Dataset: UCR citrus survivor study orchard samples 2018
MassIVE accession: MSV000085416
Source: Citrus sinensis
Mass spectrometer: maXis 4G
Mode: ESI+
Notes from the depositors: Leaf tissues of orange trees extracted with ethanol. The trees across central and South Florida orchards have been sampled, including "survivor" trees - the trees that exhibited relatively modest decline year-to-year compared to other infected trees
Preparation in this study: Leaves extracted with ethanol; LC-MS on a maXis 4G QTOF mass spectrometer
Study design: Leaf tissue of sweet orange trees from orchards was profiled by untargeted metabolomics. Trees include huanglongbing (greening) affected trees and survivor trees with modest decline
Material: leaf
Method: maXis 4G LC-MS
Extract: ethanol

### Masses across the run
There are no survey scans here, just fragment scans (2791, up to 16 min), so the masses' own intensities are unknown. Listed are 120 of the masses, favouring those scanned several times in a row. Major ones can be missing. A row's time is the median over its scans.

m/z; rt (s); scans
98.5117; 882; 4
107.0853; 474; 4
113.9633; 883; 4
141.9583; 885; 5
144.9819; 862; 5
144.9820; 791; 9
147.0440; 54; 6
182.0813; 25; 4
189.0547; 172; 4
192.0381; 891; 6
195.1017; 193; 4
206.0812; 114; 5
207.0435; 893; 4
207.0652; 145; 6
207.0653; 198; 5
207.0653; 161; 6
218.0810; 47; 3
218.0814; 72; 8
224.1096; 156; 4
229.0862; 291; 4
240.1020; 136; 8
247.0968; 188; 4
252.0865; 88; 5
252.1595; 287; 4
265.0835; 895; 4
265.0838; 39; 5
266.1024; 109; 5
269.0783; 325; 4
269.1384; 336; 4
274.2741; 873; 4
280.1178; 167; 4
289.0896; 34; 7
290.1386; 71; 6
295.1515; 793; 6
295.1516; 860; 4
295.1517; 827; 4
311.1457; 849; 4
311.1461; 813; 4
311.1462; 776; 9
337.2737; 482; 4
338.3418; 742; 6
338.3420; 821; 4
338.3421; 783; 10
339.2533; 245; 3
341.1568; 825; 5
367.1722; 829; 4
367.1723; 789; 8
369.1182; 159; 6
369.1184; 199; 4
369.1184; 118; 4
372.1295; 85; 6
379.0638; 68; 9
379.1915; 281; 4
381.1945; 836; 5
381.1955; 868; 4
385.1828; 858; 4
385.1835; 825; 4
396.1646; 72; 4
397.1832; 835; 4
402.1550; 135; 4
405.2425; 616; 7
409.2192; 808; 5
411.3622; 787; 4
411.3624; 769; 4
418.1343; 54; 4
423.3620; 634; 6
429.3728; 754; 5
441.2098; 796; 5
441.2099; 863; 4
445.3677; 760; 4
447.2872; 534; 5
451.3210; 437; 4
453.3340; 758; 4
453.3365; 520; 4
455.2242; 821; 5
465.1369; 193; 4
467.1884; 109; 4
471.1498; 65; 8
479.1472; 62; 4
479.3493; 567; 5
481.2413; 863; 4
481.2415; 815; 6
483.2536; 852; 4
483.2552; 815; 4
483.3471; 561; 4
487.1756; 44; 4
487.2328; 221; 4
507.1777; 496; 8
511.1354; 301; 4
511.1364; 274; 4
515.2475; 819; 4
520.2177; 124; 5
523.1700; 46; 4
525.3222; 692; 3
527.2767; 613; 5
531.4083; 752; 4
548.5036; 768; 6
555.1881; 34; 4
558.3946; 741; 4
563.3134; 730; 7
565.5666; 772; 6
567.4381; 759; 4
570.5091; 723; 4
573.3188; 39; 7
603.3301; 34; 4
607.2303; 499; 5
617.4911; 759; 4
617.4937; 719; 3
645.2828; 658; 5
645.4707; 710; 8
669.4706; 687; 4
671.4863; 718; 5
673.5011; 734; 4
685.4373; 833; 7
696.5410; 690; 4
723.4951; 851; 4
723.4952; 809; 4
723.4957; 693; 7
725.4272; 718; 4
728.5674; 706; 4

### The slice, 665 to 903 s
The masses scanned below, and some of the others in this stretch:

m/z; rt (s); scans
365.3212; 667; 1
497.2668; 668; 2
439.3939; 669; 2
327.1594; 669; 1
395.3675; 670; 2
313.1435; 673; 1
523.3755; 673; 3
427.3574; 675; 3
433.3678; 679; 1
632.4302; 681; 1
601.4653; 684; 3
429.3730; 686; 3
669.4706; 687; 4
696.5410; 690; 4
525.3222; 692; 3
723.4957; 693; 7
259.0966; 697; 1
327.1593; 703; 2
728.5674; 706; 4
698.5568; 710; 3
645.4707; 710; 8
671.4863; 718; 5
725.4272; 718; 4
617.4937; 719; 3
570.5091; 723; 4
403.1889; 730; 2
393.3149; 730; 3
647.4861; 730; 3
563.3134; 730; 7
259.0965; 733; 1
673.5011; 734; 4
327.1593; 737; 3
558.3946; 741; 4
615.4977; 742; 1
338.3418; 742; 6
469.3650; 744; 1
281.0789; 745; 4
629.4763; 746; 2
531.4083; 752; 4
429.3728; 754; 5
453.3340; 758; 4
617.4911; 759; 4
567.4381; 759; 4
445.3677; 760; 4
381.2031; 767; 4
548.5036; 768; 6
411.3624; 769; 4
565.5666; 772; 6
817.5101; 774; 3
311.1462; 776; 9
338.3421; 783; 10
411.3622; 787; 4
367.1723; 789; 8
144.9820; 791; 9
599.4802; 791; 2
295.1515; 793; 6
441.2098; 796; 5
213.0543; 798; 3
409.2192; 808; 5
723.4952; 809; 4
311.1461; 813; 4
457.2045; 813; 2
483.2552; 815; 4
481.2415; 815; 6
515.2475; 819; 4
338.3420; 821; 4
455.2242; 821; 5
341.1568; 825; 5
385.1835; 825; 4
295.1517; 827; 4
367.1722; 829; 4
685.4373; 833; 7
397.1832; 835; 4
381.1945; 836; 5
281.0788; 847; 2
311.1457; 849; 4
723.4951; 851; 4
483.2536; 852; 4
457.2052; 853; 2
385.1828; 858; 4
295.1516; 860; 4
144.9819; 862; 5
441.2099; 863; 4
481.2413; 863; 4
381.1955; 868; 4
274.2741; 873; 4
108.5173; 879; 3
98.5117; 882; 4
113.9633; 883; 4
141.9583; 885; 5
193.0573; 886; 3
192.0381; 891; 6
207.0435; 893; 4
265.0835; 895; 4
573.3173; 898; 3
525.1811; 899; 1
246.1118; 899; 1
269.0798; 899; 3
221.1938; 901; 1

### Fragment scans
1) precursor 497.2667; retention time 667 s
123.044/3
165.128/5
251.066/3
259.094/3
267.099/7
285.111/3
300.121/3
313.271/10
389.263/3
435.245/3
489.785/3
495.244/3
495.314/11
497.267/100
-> Small ions: 123.044 C7H7O2+.

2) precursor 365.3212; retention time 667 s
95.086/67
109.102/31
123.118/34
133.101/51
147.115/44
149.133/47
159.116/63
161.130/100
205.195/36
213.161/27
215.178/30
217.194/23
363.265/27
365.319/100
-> Small ions: 159.116 C12H15+, 149.133 C11H17+, 133.101 C10H13+.

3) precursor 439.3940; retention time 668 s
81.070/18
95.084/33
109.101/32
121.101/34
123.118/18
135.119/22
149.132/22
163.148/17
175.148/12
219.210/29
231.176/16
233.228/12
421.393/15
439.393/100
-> Ion formula C31H51O+; adduct and structure open. Confidence 0.97. Class: Prenol lipids.
Assigned peaks: 439.393: C31H51O+ precursor | 219.210: C16H27+ | 175.148: C13H19+ | 163.148: C12H19+ | 149.132: C11H17+ | 121.101: C9H13+ | 109.101: C8H13+ | 95.084: C7H11+ | 81.070: C6H9+

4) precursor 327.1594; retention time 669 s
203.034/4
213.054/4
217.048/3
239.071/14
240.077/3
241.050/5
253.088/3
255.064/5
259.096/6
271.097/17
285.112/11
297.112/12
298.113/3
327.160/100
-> Ion formula C20H23O4+; adduct and structure open. Confidence 1.00.
Assigned peaks: 327.160: C20H23O4+ precursor | 297.112: C18H17O4+ (loss of C2H6) | 285.112: C17H17O4+ (loss of C3H6) | 271.097: C16H15O4+ (loss of C4H8) | 259.096: C15H15O4+ (loss of C5H8) | 255.064: C15H11O4+ (loss of C5H12) | 241.050: C14H9O4+ (loss of C6H14) | 239.071: C15H11O3+ (loss of C5H12O) | 217.048: C12H9O4+ | 213.054: C13H9O3+ | 203.034: C11H7O4+

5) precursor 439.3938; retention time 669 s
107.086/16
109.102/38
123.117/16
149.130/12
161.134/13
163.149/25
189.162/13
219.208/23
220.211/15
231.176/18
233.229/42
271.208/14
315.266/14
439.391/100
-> Ion formula C31H51O+; adduct and structure open.

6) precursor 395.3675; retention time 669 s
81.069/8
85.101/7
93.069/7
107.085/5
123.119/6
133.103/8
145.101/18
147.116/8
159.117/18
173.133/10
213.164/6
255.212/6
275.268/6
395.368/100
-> Ion formula C29H47+; adduct and structure open. Confidence 0.96. Class: Steroids and steroid derivatives.
Assigned peaks: 395.368: C29H47+ precursor | 213.164: C16H21+ | 173.133: C13H17+ | 159.117: C12H15+ | 147.116: C11H15+ | 145.101: C11H13+ | 107.085: C8H11+ | 93.069: C7H9+ | 85.101: C6H13+ | 81.069: C6H9+

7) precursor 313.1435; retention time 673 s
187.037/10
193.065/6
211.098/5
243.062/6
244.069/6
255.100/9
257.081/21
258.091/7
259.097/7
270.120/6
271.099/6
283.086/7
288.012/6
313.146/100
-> Precursor loses C4H8 to 257.081.

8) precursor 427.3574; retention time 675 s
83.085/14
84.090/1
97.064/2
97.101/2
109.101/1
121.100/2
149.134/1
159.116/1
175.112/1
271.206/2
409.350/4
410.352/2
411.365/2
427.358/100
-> Ion formula C29H47O2+; adduct and structure open. Confidence 1.00. Class: Steroids and steroid derivatives.
Assigned peaks: 427.358: C29H47O2+ precursor | 271.206: C19H27O+ | 175.112: C12H15O+ | 159.116: C12H15+ | 109.101: C8H13+ | 97.101: C7H13+ | 97.064: C6H9O+ | 83.085: C6H11+

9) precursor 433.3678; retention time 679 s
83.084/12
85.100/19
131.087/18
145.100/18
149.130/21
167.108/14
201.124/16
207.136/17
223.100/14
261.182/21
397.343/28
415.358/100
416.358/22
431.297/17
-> Tentative composition C28H49O3+.

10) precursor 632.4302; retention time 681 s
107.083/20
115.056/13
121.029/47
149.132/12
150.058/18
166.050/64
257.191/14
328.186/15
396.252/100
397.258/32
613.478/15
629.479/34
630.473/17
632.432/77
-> Small ions: 149.132 C11H17+.

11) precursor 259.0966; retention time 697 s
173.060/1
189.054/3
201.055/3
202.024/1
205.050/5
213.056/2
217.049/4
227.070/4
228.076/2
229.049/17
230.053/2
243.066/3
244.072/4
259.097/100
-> Ion formula C15H15O4+; adduct and structure open. Confidence 1.00. Class: Coumarins and derivatives. Possibly formed in the source.
Assigned peaks: 259.097: C15H15O4+ precursor | 244.072: C14H12O4+• | 243.066: C14H11O4+ (loss of CH4) | 229.049: C13H9O4+ (loss of C2H6) | 227.070: C14H11O3+ (loss of CH4O) | 217.049: C12H9O4+ (loss of C3H6) | 205.050: C11H9O4+ (loss of C4H6) | 201.055: C12H9O3+ (loss of C3H6O) | 189.054: C11H9O3+ (loss of C4H6O) | 173.060: C11H9O2+ (loss of C4H6O2)

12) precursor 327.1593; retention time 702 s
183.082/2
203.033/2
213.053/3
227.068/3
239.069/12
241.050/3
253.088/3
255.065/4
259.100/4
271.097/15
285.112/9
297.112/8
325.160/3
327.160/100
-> C20H23O4+; most likely C20H22O4 as [M+H]+. No structure assigned. Confidence 0.98.
Structure candidates for C20H22O4 [M+H]+, most likely first: Dentatin, C=CC(C)(C)c1c2c(c(OC)c3ccc(=O)oc13)C=CC(C)(C)O2: 0.29 | C=CC(C)(C)c1c(OC)c2c(c3ccc(=O)oc13)OC(C)(C)C=C2: 0.17 | something else: 0.54
Assigned peaks: 327.160: C20H23O4+ precursor | 297.112: C18H17O4+ (loss of C2H6) | 285.112: C17H17O4+ (loss of C3H6) | 271.097: C16H15O4+ (loss of C4H8) | 255.065: C15H11O4+ (loss of C5H12) | 241.050: C14H9O4+ (loss of C6H14) | 239.069: C15H11O3+ (loss of C5H12O) | 213.053: C13H9O3+ | 203.033: C11H7O4+

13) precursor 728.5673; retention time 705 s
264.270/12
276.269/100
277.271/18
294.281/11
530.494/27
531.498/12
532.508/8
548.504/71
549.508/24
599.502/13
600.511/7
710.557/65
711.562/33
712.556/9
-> [M+H]+ of HexCer 35:2;O3, C41H77NO9. Confidence 0.96.
Assigned peaks: 711.562: C41H77NO8+• | 710.557: C41H76NO8+ (loss of H2O) | 599.502: C39H67O4+ | 548.504: C35H66NO3+ | 532.508: C35H66NO2+ | 530.494: C35H64NO2+ | 276.269: C19H34N+

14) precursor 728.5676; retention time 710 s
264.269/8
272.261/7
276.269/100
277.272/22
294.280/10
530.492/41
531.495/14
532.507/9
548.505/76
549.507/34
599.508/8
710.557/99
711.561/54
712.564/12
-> [M+H]+ of HexCer 35:2;O3, C41H77NO9. Confidence 0.97.
Assigned peaks: 711.561: C41H77NO8+• | 710.557: C41H76NO8+ (loss of H2O) | 548.505: C35H66NO3+ | 532.507: C35H66NO2+ | 530.492: C35H64NO2+ | 294.280: C19H36NO+ | 276.269: C19H34N+ | 264.269: C18H34N+

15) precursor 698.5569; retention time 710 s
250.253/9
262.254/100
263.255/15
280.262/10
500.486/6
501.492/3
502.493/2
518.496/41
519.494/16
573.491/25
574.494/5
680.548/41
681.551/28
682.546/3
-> C40H76NO8+; most likely C40H75NO8 as [M+H]+. No structure assigned. Confidence 0.96. Class: Sphingolipids.
Assigned peaks: 681.551: C40H75NO7+• | 680.548: C40H74NO7+ (loss of H2O) | 519.494: C38H63+ | 280.262: C18H34NO+ | 262.254: C18H32N+ | 250.253: C17H32N+

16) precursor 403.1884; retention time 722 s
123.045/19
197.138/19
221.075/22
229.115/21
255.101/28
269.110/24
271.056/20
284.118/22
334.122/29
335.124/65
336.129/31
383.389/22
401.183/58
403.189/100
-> Tentative composition C24H28NaO4+. Much of the strong signal is not assigned to this ion.

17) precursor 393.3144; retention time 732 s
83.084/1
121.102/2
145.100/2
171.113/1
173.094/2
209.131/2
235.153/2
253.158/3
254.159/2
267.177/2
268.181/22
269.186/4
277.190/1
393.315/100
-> Tentative composition C28H41O+. A better scan would help confirm this. Confidence 0.76.
Structure candidates for C28H40O [M+H]+, most likely first: Ergosta-4,6,8(14),22-tetraen-3-one, CC(C)C(C)C=CC(C)C1CCC2=C3C=CC4=CC(=O)CCC4(C)C3CCC21C: 0.38 | something else: 0.62
Assigned peaks: 393.315: C28H41O+ precursor | 268.181: C19H24O+• | 253.158: C18H21O+ | 145.100: C11H13+ | 121.102: C9H13+

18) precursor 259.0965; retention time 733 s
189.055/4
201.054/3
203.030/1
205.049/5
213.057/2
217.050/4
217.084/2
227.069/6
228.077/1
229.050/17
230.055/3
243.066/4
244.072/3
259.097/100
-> Ion formula C15H15O4+; adduct and structure open. Confidence 1.00. Class: Coumarins and derivatives.
Assigned peaks: 259.097: C15H15O4+ precursor | 244.072: C14H12O4+• | 229.050: C13H9O4+ (loss of C2H6) | 227.069: C14H11O3+ (loss of CH4O) | 217.050: C12H9O4+ (loss of C3H6) | 205.049: C11H9O4+ (loss of C4H6) | 201.054: C12H9O3+ (loss of C3H6O) | 189.055: C11H9O3+ (loss of C4H6O)

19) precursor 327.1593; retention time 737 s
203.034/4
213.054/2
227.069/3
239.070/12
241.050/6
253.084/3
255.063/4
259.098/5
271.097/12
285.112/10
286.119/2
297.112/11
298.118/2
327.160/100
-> Ion formula C20H23O4+; adduct and structure open. Confidence 1.00.
Assigned peaks: 297.112: C18H17O4+ (loss of C2H6) | 286.119: C17H18O4+• | 285.112: C17H17O4+ (loss of C3H6) | 271.097: C16H15O4+ (loss of C4H8) | 253.084: C16H13O3+ (loss of C4H10O) | 241.050: C14H9O4+ (loss of C6H14) | 239.070: C15H11O3+ (loss of C5H12O) | 227.069: C14H11O3+ | 213.054: C13H9O3+ | 203.034: C11H7O4+

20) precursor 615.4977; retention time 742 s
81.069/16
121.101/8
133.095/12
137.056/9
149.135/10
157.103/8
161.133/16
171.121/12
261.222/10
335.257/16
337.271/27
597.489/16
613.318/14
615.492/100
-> Small ions: 161.133 C12H17+, 121.101 C9H13+, 81.069 C6H9+.

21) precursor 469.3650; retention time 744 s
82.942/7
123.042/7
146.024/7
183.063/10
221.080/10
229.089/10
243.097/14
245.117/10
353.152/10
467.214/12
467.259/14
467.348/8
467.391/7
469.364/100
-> Tentative composition C29H50NaO3+. This ion alone may not settle the call.

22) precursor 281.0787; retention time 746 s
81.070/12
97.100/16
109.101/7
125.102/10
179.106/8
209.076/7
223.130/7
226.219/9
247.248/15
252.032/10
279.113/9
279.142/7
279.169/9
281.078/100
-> Tentative composition C15H14NaO4+.

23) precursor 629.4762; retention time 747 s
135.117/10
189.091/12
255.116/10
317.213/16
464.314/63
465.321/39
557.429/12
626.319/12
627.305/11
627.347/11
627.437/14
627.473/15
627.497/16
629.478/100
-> Small ions: 135.117 C10H15+.

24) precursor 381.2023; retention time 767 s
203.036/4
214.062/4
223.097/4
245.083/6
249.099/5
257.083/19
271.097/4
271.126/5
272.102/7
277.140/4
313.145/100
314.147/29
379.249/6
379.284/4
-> Tentative composition C22H30NaO4+. A better scan would help confirm this.

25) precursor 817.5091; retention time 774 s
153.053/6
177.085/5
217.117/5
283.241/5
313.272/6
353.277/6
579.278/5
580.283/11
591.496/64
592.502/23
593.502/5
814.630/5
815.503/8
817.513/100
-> Tentative composition C46H73O12+. This ion alone may not settle the call. Confidence 0.78.
Assigned peaks: 817.513: C46H73O12+ precursor | 591.496: C37H67O5+ | 579.278: C30H43O11+ | 313.272: C19H37O3+ | 283.241: C21H31+

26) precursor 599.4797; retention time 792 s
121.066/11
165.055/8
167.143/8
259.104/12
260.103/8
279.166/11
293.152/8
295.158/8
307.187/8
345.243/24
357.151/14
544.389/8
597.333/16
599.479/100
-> Small ions: 167.143 C11H19O+.

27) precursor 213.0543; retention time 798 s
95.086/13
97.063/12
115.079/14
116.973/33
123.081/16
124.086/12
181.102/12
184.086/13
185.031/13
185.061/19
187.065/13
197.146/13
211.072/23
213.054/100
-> Tentative composition C13H9O3+. A better scan would help confirm this. Much of the strong signal is not assigned to this ion.

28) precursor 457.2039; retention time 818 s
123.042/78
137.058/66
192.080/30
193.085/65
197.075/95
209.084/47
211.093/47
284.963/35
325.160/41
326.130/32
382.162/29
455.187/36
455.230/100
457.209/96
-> Precursor loses C5H8O4 to 325.160.

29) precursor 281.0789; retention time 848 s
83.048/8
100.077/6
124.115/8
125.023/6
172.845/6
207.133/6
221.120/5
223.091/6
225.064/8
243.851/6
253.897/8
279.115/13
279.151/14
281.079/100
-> Ion formula C15H14NaO4+; adduct and structure open. This ion alone may not settle the call.

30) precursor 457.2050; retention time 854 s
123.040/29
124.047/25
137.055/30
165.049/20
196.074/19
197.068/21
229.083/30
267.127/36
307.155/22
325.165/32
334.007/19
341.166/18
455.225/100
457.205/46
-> Unknown.

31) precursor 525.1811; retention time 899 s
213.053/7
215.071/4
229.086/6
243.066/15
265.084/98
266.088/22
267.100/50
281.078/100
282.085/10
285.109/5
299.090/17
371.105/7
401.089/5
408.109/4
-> Candidate ion formulas, none certain: C26H29N4O6S+ 0.10.

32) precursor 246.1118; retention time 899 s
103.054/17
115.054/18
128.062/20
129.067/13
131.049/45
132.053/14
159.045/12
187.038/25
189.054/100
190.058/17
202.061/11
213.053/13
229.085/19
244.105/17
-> Tentative composition C14H16NO3+. Confidence 0.61.
Assigned peaks: 229.085: C14H13O3+ (loss of NH3) | 189.054: C11H9O3+ (loss of C3H7N) | 187.038: C11H7O3+ (loss of C3H9N) | 131.049: C9H7O+ | 128.062: C10H8+• | 115.054: C9H7+ | 103.054: C8H7+

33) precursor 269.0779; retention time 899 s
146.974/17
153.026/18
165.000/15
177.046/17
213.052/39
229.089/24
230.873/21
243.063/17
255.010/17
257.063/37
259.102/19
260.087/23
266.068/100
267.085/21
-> Unassigned.

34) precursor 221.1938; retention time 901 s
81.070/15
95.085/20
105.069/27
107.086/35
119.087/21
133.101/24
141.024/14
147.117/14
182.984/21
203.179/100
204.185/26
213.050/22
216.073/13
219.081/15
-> Not annotated.

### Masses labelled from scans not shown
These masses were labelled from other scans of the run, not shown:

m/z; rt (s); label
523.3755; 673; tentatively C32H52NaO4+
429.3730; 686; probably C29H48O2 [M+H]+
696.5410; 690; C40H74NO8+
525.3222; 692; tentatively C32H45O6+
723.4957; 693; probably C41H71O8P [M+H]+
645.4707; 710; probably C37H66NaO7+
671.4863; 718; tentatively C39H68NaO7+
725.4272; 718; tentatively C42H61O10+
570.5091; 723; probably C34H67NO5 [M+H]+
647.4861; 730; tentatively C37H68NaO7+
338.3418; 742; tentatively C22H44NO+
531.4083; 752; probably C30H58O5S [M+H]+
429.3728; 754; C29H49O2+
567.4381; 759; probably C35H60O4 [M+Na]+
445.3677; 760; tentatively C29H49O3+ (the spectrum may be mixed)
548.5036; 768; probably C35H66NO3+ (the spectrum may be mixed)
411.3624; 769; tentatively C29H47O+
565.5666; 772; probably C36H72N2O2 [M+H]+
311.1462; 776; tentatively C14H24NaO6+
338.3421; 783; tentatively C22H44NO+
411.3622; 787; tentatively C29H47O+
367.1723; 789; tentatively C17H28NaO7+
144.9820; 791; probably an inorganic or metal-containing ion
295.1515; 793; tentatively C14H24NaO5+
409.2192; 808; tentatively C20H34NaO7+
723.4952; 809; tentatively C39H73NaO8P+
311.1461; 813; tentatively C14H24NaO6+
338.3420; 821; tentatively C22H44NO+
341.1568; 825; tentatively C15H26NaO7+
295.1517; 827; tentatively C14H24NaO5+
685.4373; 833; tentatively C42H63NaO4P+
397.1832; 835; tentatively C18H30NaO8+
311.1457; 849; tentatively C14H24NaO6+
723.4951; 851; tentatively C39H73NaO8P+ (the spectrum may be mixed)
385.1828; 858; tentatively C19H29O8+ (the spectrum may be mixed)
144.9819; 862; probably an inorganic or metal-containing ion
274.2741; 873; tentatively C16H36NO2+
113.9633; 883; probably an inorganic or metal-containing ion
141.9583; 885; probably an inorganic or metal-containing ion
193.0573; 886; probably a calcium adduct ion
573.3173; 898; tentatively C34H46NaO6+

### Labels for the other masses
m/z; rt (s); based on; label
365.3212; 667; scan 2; unlabelled
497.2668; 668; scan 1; unlabelled
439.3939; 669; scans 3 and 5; C31H51O+
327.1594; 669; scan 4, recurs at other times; C20H23O4+ (perhaps background, or a peak's tail)
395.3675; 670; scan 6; C29H47+
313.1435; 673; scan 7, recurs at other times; unlabelled (perhaps background, or a peak's tail)
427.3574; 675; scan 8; C29H47O2+
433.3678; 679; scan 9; tentatively C28H49O3+
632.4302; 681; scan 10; unlabelled
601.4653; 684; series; likely an ethoxylated polymer, one of a series with steps of C2H4O
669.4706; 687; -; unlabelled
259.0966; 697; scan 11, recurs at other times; C15H15O4+ (perhaps background, or a peak's tail)
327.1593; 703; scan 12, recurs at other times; probably C20H22O4 [M+H]+ (perhaps background, or a peak's tail)
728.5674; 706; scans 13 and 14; HexCer 35:2;O3, C41H77NO9 [M+H]+
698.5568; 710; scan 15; probably C40H75NO8 [M+H]+
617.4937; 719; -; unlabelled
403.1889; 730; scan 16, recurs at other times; tentatively C24H28NaO4+ (the spectrum may be mixed) (perhaps background, or a peak's tail)
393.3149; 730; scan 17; tentatively C28H41O+
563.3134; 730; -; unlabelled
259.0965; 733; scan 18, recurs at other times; C15H15O4+ (perhaps background, or a peak's tail)
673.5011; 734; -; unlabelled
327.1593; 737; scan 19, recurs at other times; C20H23O4+ (perhaps background, or a peak's tail)
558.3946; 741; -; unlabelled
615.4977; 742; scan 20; unlabelled
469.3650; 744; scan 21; tentatively C29H50NaO3+
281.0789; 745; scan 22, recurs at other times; tentatively C15H14NaO4+ (perhaps background, or a peak's tail)
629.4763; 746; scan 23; unlabelled
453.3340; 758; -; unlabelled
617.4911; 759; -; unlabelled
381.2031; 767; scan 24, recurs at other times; tentatively C22H30NaO4+ (perhaps background, or a peak's tail)
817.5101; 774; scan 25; tentatively C46H73O12+
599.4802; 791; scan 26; unlabelled
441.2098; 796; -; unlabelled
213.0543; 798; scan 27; tentatively C13H9O3+ (the spectrum may be mixed)
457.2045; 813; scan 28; unlabelled
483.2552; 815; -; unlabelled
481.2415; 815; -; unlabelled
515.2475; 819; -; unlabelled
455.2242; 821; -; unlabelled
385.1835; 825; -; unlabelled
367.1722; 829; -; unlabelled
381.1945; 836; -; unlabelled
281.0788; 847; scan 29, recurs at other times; probably C15H14NaO4+ (perhaps background, or a peak's tail)
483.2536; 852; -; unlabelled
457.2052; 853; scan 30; unlabelled
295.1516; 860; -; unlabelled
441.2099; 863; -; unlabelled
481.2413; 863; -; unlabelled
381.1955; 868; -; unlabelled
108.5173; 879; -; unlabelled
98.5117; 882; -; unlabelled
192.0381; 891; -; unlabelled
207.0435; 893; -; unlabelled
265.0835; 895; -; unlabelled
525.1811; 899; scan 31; unlabelled
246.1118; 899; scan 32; tentatively C14H16NO3+
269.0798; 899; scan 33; unlabelled
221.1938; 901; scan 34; unlabelled